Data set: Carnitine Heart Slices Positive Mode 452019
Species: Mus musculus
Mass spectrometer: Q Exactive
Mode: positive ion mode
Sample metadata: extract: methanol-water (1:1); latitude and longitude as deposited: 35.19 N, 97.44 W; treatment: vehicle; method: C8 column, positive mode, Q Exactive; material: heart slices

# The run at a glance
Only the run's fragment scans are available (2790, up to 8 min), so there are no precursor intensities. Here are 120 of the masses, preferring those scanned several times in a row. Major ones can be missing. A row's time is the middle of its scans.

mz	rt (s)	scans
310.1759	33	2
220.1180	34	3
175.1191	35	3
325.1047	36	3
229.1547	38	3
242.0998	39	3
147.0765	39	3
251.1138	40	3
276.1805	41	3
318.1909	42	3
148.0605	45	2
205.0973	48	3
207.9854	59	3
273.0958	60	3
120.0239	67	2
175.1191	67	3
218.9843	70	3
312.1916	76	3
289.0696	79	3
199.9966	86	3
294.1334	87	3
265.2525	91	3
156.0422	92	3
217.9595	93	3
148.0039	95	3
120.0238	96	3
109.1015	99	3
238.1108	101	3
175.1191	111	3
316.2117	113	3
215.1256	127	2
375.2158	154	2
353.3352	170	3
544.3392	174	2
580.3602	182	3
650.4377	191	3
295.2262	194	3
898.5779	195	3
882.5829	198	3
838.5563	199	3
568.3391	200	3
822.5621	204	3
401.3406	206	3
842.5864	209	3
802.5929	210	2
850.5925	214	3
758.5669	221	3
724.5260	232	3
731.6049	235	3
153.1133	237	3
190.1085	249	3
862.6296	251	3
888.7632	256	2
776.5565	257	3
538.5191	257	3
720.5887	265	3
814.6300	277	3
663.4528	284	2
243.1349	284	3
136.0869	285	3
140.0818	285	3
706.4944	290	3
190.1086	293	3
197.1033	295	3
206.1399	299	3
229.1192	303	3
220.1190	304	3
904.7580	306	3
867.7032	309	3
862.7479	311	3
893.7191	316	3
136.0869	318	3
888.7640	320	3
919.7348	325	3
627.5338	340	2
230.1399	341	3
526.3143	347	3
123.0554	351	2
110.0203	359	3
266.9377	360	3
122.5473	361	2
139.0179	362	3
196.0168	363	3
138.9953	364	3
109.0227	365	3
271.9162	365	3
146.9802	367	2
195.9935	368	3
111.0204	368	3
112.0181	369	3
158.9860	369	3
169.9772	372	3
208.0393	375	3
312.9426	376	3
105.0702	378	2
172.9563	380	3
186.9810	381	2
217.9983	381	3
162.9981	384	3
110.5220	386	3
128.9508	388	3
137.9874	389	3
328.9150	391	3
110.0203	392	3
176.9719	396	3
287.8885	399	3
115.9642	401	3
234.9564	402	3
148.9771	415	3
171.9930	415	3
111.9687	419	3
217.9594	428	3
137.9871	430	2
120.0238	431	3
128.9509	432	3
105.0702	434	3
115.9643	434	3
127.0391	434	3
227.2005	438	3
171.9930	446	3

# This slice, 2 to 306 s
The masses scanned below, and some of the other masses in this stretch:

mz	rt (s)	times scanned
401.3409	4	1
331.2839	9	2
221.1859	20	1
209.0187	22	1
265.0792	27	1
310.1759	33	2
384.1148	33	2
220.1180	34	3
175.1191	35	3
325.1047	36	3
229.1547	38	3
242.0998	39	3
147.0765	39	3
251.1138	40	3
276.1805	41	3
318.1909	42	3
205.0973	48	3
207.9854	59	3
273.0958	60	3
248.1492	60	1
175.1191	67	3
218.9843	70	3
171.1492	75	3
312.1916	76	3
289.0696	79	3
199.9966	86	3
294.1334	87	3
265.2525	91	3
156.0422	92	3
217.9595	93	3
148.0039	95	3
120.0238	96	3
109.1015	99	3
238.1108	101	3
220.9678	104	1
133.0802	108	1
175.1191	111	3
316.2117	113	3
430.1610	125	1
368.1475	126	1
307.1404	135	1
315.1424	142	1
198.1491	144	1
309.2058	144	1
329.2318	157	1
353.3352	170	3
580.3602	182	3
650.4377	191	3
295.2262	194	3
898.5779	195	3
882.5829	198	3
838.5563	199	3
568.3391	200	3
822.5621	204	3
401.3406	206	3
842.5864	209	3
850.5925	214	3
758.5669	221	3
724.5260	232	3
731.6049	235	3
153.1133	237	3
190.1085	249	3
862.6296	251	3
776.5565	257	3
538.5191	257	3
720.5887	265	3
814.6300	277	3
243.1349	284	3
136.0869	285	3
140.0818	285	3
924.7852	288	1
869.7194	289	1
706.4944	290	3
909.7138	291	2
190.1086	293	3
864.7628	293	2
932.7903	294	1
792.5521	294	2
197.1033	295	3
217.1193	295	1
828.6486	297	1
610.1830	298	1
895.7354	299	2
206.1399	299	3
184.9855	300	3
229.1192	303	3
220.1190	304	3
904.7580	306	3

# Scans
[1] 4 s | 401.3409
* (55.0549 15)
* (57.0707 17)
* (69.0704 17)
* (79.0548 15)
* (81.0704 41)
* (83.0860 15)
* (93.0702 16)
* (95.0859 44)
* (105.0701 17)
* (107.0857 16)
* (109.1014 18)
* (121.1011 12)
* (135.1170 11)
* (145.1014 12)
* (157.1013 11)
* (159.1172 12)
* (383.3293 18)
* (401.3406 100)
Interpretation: Tentatively 7-Oxocholesterol, CC(C)CCCC(C)C1CCC2C3C(=O)C=C4CC(O)CCC4(C)C3CCC12C or a related isomer (C27H44O2, [M+H]+). Confidence 0.61.

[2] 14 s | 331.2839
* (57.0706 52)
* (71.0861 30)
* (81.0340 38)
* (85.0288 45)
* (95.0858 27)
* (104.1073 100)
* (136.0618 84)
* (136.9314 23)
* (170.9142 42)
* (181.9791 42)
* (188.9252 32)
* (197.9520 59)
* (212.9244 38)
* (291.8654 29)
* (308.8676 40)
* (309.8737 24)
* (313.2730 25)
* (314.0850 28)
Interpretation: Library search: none. No confident formula. Low-mass fragments fit 104.1073 C5H14NO+, 85.0288 C4H5O2+, 81.0340 C5H5O+, 71.0861 C5H11+, 57.0706 C4H9+.

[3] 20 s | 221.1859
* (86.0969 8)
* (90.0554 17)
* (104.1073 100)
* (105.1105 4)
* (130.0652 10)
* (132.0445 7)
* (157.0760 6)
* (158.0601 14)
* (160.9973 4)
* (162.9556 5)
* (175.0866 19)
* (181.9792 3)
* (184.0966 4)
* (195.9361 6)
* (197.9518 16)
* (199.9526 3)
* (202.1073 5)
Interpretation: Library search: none. No confident formula. Low-mass fragments fit 104.1073 C5H14NO+, 90.0554 C3H8NO2+, 86.0969 C5H12N+.

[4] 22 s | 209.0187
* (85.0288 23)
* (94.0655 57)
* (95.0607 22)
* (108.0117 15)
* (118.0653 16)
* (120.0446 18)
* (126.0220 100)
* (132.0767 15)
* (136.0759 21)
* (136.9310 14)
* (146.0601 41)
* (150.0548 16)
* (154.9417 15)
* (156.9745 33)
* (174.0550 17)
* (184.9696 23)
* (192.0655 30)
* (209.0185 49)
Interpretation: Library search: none. No confident formula. Low-mass fragments fit 85.0288 C4H5O2+.

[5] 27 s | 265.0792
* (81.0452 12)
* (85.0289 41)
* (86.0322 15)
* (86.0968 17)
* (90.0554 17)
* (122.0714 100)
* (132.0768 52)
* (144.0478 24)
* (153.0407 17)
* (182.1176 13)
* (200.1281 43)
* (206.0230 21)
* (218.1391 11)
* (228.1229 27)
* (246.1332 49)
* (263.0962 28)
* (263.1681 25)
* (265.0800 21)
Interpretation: Ion formula probably C10H14N2NaO5+.

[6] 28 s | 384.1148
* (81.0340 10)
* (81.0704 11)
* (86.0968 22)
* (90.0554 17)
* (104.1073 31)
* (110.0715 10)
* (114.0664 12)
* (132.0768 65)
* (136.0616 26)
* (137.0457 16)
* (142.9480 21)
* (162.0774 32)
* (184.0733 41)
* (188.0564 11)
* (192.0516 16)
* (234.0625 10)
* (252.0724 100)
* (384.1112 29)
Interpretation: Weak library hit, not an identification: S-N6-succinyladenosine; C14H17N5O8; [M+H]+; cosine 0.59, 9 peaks. Ranked ion formulas (unconfirmed): C14H18N5O8+ 0.79. If right, neutral C14H17N5O8, [M+H]+. Low-mass fragments fit 114.0664 C4H8N3O+, 104.1073 C5H14NO+, 90.0554 C3H8NO2+, 86.0968 C5H12N+, 81.0704 C6H9+.

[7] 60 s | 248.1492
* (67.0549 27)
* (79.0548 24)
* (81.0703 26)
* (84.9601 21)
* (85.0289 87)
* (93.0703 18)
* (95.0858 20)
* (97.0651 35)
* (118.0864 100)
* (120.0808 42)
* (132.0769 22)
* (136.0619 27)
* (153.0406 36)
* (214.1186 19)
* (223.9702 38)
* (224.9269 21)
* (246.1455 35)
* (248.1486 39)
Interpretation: Ion formula probably C11H22NO5+. Confidence 0.69.

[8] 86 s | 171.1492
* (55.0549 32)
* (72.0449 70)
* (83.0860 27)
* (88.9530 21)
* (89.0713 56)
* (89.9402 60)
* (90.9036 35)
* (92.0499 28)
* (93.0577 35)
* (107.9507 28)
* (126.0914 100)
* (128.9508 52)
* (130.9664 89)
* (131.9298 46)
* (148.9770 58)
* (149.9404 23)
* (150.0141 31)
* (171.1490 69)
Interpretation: Ion formula probably C9H19N2O+. A better scan would help confirm this.

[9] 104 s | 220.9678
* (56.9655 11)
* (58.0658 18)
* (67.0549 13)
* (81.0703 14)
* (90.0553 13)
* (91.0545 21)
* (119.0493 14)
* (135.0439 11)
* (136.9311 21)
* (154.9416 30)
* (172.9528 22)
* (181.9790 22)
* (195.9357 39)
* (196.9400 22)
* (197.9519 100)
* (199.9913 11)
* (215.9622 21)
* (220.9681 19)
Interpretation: Reads as iron adduct ion (FeC4H9N2O3S+). Confidence 0.81.

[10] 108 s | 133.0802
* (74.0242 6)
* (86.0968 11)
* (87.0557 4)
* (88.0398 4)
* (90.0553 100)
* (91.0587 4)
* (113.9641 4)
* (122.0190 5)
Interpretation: [M+H]+ of C4H9N3O2; best candidate, uncertain: Creatine, CN(CC(=O)O)C(=N)N. The selected precursor is its M+1 isotope peak. Confidence 0.58.

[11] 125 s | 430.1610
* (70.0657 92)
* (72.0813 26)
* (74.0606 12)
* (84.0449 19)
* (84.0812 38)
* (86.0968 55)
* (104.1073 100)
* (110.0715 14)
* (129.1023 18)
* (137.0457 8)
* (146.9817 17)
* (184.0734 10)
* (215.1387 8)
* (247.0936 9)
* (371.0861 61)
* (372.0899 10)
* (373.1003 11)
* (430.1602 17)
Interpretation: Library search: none. No confident formula. Low-mass fragments fit 104.1073 C5H14NO+, 86.0968 C5H12N+, 84.0812 C5H10N+, 72.0813 C4H10N+, 70.0657 C4H8N+.

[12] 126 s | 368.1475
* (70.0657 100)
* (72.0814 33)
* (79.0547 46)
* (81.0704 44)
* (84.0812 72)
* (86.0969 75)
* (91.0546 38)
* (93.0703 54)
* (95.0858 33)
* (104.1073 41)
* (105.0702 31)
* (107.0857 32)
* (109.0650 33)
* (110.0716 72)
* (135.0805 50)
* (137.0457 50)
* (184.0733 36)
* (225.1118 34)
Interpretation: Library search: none. No confident formula. Low-mass fragments fit 110.0716 C5H8N3+, 93.0703 C7H9+, 86.0969 C5H12N+, 84.0812 C5H10N+, 70.0657 C4H8N+.

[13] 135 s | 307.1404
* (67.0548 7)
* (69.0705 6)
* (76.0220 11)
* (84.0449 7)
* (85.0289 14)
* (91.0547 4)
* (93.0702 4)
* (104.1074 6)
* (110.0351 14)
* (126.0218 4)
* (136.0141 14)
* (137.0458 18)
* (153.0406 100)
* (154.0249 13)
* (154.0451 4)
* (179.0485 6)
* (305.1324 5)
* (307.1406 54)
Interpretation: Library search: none. No confident formula. Low-mass fragments fit 110.0351 C4H4N3O+, 85.0289 C4H5O2+, 84.0449 C4H6NO+, 69.0705 C5H9+, 67.0548 C5H7+.

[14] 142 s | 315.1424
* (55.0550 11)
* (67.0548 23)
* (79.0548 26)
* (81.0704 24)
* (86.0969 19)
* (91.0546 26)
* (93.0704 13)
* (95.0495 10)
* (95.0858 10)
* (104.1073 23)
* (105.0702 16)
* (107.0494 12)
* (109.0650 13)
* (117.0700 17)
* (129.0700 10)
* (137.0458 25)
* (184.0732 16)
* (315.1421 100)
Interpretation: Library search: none. No confident formula. Low-mass fragments fit 104.1073 C5H14NO+, 91.0546 C7H7+, 81.0704 C6H9+, 79.0548 C6H7+, 67.0548 C5H7+.

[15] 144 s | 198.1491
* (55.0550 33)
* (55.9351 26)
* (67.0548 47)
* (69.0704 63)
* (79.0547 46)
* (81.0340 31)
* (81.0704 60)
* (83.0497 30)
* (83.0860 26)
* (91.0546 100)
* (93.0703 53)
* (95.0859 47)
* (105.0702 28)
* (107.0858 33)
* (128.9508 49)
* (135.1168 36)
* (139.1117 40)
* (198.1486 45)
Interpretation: Ion formula probably C11H20NO2+. Confidence 0.88.

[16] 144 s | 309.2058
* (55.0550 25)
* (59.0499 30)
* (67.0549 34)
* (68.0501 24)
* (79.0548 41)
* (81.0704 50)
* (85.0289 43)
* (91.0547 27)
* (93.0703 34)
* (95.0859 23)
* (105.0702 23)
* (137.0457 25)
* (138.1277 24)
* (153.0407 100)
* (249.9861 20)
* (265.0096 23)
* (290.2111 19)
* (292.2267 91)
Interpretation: Ion C18H29O4+, likely [M+H]+ of C18H28O4; structure open. Confidence 0.75.

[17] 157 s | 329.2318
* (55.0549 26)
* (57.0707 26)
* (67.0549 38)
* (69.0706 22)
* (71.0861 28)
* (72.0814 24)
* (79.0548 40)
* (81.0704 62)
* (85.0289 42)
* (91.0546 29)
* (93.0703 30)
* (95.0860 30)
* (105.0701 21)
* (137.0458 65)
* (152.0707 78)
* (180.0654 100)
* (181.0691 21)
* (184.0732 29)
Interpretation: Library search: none. No confident formula. Low-mass fragments fit 95.0860 C7H11+, 85.0289 C4H5O2+, 81.0704 C6H9+, 79.0548 C6H7+, 67.0549 C5H7+.

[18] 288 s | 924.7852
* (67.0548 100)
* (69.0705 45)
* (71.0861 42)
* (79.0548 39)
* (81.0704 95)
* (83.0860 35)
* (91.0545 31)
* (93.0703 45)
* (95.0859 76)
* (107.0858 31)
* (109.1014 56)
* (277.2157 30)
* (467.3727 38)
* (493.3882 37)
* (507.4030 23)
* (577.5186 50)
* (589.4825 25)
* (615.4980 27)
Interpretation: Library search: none. No confident formula. Low-mass fragments fit 109.1014 C8H13+, 95.0859 C7H11+, 93.0703 C7H9+, 81.0704 C6H9+, 67.0548 C5H7+.

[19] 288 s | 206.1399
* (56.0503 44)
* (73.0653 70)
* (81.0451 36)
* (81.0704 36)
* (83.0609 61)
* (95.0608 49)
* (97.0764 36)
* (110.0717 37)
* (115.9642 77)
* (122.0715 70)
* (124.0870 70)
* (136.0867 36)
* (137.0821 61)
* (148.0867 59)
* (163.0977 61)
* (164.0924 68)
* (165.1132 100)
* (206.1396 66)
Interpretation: Ion formula C10H16N5+; adduct and structure open. A better scan would help confirm this. Confidence 0.93.

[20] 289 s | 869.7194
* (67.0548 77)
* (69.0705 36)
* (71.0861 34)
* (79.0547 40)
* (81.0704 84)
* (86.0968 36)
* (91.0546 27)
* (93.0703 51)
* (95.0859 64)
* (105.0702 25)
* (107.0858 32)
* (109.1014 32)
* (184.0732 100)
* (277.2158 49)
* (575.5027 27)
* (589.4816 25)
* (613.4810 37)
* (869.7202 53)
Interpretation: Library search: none. No confident formula. Low-mass fragments fit 95.0859 C7H11+, 93.0703 C7H9+, 81.0704 C6H9+, 79.0547 C6H7+, 67.0548 C5H7+.

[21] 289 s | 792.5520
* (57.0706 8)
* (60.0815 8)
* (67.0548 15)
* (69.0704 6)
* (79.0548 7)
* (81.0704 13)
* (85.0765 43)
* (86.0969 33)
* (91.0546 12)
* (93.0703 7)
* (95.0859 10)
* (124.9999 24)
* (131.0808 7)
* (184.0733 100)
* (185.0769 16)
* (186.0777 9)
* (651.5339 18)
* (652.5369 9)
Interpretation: Ion formula probably C45H79NO8P+. Confidence 0.85.

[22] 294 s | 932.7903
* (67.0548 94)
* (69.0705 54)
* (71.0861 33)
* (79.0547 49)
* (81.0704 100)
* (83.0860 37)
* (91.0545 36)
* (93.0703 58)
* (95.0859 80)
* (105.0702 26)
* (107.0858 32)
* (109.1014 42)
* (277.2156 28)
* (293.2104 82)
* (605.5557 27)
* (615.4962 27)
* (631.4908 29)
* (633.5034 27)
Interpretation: Ion formula probably C57H106NO8+.

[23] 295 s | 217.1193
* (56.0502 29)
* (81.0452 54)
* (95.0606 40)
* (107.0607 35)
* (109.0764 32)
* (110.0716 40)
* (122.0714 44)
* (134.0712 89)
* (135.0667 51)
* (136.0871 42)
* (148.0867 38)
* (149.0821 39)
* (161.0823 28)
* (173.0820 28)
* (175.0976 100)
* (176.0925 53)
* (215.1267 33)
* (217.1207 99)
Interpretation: Ion formula probably C10H13N6+. Confidence 0.58.

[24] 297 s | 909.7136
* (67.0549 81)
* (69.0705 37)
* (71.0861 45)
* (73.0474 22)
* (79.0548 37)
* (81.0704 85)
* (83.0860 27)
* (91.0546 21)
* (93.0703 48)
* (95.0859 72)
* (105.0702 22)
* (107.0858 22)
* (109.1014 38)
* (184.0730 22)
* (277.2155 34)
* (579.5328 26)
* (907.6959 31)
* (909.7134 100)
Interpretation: Ion formula probably C55H98NaO8+.

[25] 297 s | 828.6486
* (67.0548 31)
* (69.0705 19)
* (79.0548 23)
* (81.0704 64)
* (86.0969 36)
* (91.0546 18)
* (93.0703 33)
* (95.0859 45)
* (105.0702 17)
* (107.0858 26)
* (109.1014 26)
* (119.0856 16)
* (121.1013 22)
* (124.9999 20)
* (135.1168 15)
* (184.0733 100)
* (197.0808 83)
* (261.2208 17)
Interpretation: Ion formula probably C47H91NO8P+. A better scan would help confirm this. Confidence 0.67.

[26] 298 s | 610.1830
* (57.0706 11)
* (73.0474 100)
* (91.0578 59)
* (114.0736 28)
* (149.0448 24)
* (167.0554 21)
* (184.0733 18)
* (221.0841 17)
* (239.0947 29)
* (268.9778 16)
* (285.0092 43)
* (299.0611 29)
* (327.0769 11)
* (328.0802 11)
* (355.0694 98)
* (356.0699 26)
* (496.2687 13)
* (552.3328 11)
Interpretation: Likely siloxane background ion. Confidence 0.95.

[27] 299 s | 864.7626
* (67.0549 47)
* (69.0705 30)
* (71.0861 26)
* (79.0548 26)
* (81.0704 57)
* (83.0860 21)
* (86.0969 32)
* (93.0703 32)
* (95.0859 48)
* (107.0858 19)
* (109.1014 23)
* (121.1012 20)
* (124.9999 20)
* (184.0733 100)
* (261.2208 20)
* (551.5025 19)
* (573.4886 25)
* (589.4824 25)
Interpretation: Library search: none. No confident formula. Low-mass fragments fit 95.0859 C7H11+, 93.0703 C7H9+, 86.0969 C5H12N+, 81.0704 C6H9+, 67.0549 C5H7+.

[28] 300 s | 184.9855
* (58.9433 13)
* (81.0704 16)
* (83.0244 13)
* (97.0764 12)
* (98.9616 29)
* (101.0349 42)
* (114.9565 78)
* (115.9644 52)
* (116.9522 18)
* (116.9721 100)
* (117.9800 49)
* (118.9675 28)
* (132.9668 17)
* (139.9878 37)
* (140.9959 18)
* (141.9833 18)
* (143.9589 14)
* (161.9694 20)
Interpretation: Likely inorganic or metal-containing ion. Confidence 0.80.

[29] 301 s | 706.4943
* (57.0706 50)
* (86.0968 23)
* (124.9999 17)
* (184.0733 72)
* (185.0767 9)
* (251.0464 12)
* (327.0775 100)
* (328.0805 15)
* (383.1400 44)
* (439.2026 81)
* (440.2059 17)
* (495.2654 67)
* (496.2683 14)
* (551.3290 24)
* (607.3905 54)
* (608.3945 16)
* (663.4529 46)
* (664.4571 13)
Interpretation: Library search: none. No confident formula. Low-mass fragments fit 86.0968 C5H12N+, 57.0706 C4H9+.

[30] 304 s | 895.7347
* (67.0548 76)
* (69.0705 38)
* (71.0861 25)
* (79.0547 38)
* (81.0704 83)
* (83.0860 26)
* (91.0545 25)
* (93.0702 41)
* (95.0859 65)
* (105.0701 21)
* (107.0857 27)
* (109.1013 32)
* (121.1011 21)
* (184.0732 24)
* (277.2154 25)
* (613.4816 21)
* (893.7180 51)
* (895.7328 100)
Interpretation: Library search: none. No confident formula. Low-mass fragments fit 95.0859 C7H11+, 93.0702 C7H9+, 81.0704 C6H9+, 79.0547 C6H7+, 67.0548 C5H7+.

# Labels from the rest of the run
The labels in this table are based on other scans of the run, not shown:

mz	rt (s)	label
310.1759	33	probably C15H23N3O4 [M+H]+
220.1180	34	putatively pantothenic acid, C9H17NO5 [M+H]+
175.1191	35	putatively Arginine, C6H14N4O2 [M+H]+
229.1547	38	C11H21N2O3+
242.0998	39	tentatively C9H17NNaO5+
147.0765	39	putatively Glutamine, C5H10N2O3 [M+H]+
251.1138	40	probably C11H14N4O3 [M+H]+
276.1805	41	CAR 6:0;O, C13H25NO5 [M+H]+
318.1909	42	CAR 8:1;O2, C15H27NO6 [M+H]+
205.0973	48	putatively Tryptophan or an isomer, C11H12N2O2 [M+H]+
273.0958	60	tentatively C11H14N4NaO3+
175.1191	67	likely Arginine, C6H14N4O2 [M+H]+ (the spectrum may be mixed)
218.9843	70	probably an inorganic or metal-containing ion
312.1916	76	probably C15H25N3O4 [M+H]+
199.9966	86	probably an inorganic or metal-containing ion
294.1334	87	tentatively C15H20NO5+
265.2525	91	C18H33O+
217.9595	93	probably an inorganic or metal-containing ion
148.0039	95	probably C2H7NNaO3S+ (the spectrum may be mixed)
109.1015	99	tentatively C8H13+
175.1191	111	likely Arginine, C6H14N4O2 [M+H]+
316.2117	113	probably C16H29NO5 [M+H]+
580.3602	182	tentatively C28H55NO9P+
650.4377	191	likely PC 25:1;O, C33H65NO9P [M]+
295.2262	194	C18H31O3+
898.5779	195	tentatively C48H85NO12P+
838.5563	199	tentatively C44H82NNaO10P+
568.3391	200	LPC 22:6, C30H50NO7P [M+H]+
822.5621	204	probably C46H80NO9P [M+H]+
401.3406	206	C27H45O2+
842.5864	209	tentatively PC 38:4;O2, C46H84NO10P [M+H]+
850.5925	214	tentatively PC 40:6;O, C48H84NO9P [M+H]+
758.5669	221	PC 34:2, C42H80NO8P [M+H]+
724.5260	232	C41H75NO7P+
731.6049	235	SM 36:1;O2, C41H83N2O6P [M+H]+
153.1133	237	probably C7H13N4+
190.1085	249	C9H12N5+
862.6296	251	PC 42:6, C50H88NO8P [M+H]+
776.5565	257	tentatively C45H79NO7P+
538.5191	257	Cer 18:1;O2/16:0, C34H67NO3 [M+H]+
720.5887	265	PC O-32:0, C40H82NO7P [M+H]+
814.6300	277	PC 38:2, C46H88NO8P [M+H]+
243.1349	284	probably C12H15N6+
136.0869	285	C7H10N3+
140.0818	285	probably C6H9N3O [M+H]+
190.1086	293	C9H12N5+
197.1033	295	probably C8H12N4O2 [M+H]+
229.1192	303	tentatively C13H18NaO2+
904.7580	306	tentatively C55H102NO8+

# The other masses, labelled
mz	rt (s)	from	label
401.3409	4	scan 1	tentatively 7-Oxocholesterol or an isomer, C27H44O2 [M+H]+
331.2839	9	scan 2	unlabelled
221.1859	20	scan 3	unlabelled
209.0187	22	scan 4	unlabelled
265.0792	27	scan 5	tentatively C10H14N2NaO5+
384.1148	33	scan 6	unlabelled
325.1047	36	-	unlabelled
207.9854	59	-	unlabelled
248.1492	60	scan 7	tentatively C11H22NO5+
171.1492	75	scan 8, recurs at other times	tentatively C9H19N2O+ (perhaps background, or a peak's tail)
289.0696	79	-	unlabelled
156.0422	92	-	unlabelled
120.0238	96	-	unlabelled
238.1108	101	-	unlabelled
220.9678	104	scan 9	probably an iron adduct ion
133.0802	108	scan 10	perhaps an isotope peak of C4H10N3O2+
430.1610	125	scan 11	unlabelled
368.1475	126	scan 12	unlabelled
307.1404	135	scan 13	unlabelled
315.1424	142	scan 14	unlabelled
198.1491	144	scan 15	tentatively C11H20NO2+
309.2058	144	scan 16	probably C18H28O4 [M+H]+
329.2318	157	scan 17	unlabelled
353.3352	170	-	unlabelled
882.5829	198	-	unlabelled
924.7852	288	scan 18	unlabelled
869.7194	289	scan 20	unlabelled
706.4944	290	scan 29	unlabelled
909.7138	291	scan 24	tentatively C55H98NaO8+
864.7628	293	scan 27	unlabelled
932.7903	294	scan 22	tentatively C57H106NO8+
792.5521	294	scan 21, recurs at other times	tentatively C45H79NO8P+ (perhaps background, or a peak's tail)
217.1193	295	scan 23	tentatively C10H13N6+
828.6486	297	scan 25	tentatively C47H91NO8P+
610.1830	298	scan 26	probably a siloxane background ion
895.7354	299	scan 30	unlabelled
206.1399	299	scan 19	probably C10H16N5+
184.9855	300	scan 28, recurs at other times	probably an inorganic or metal-containing ion (perhaps background, or a peak's tail)
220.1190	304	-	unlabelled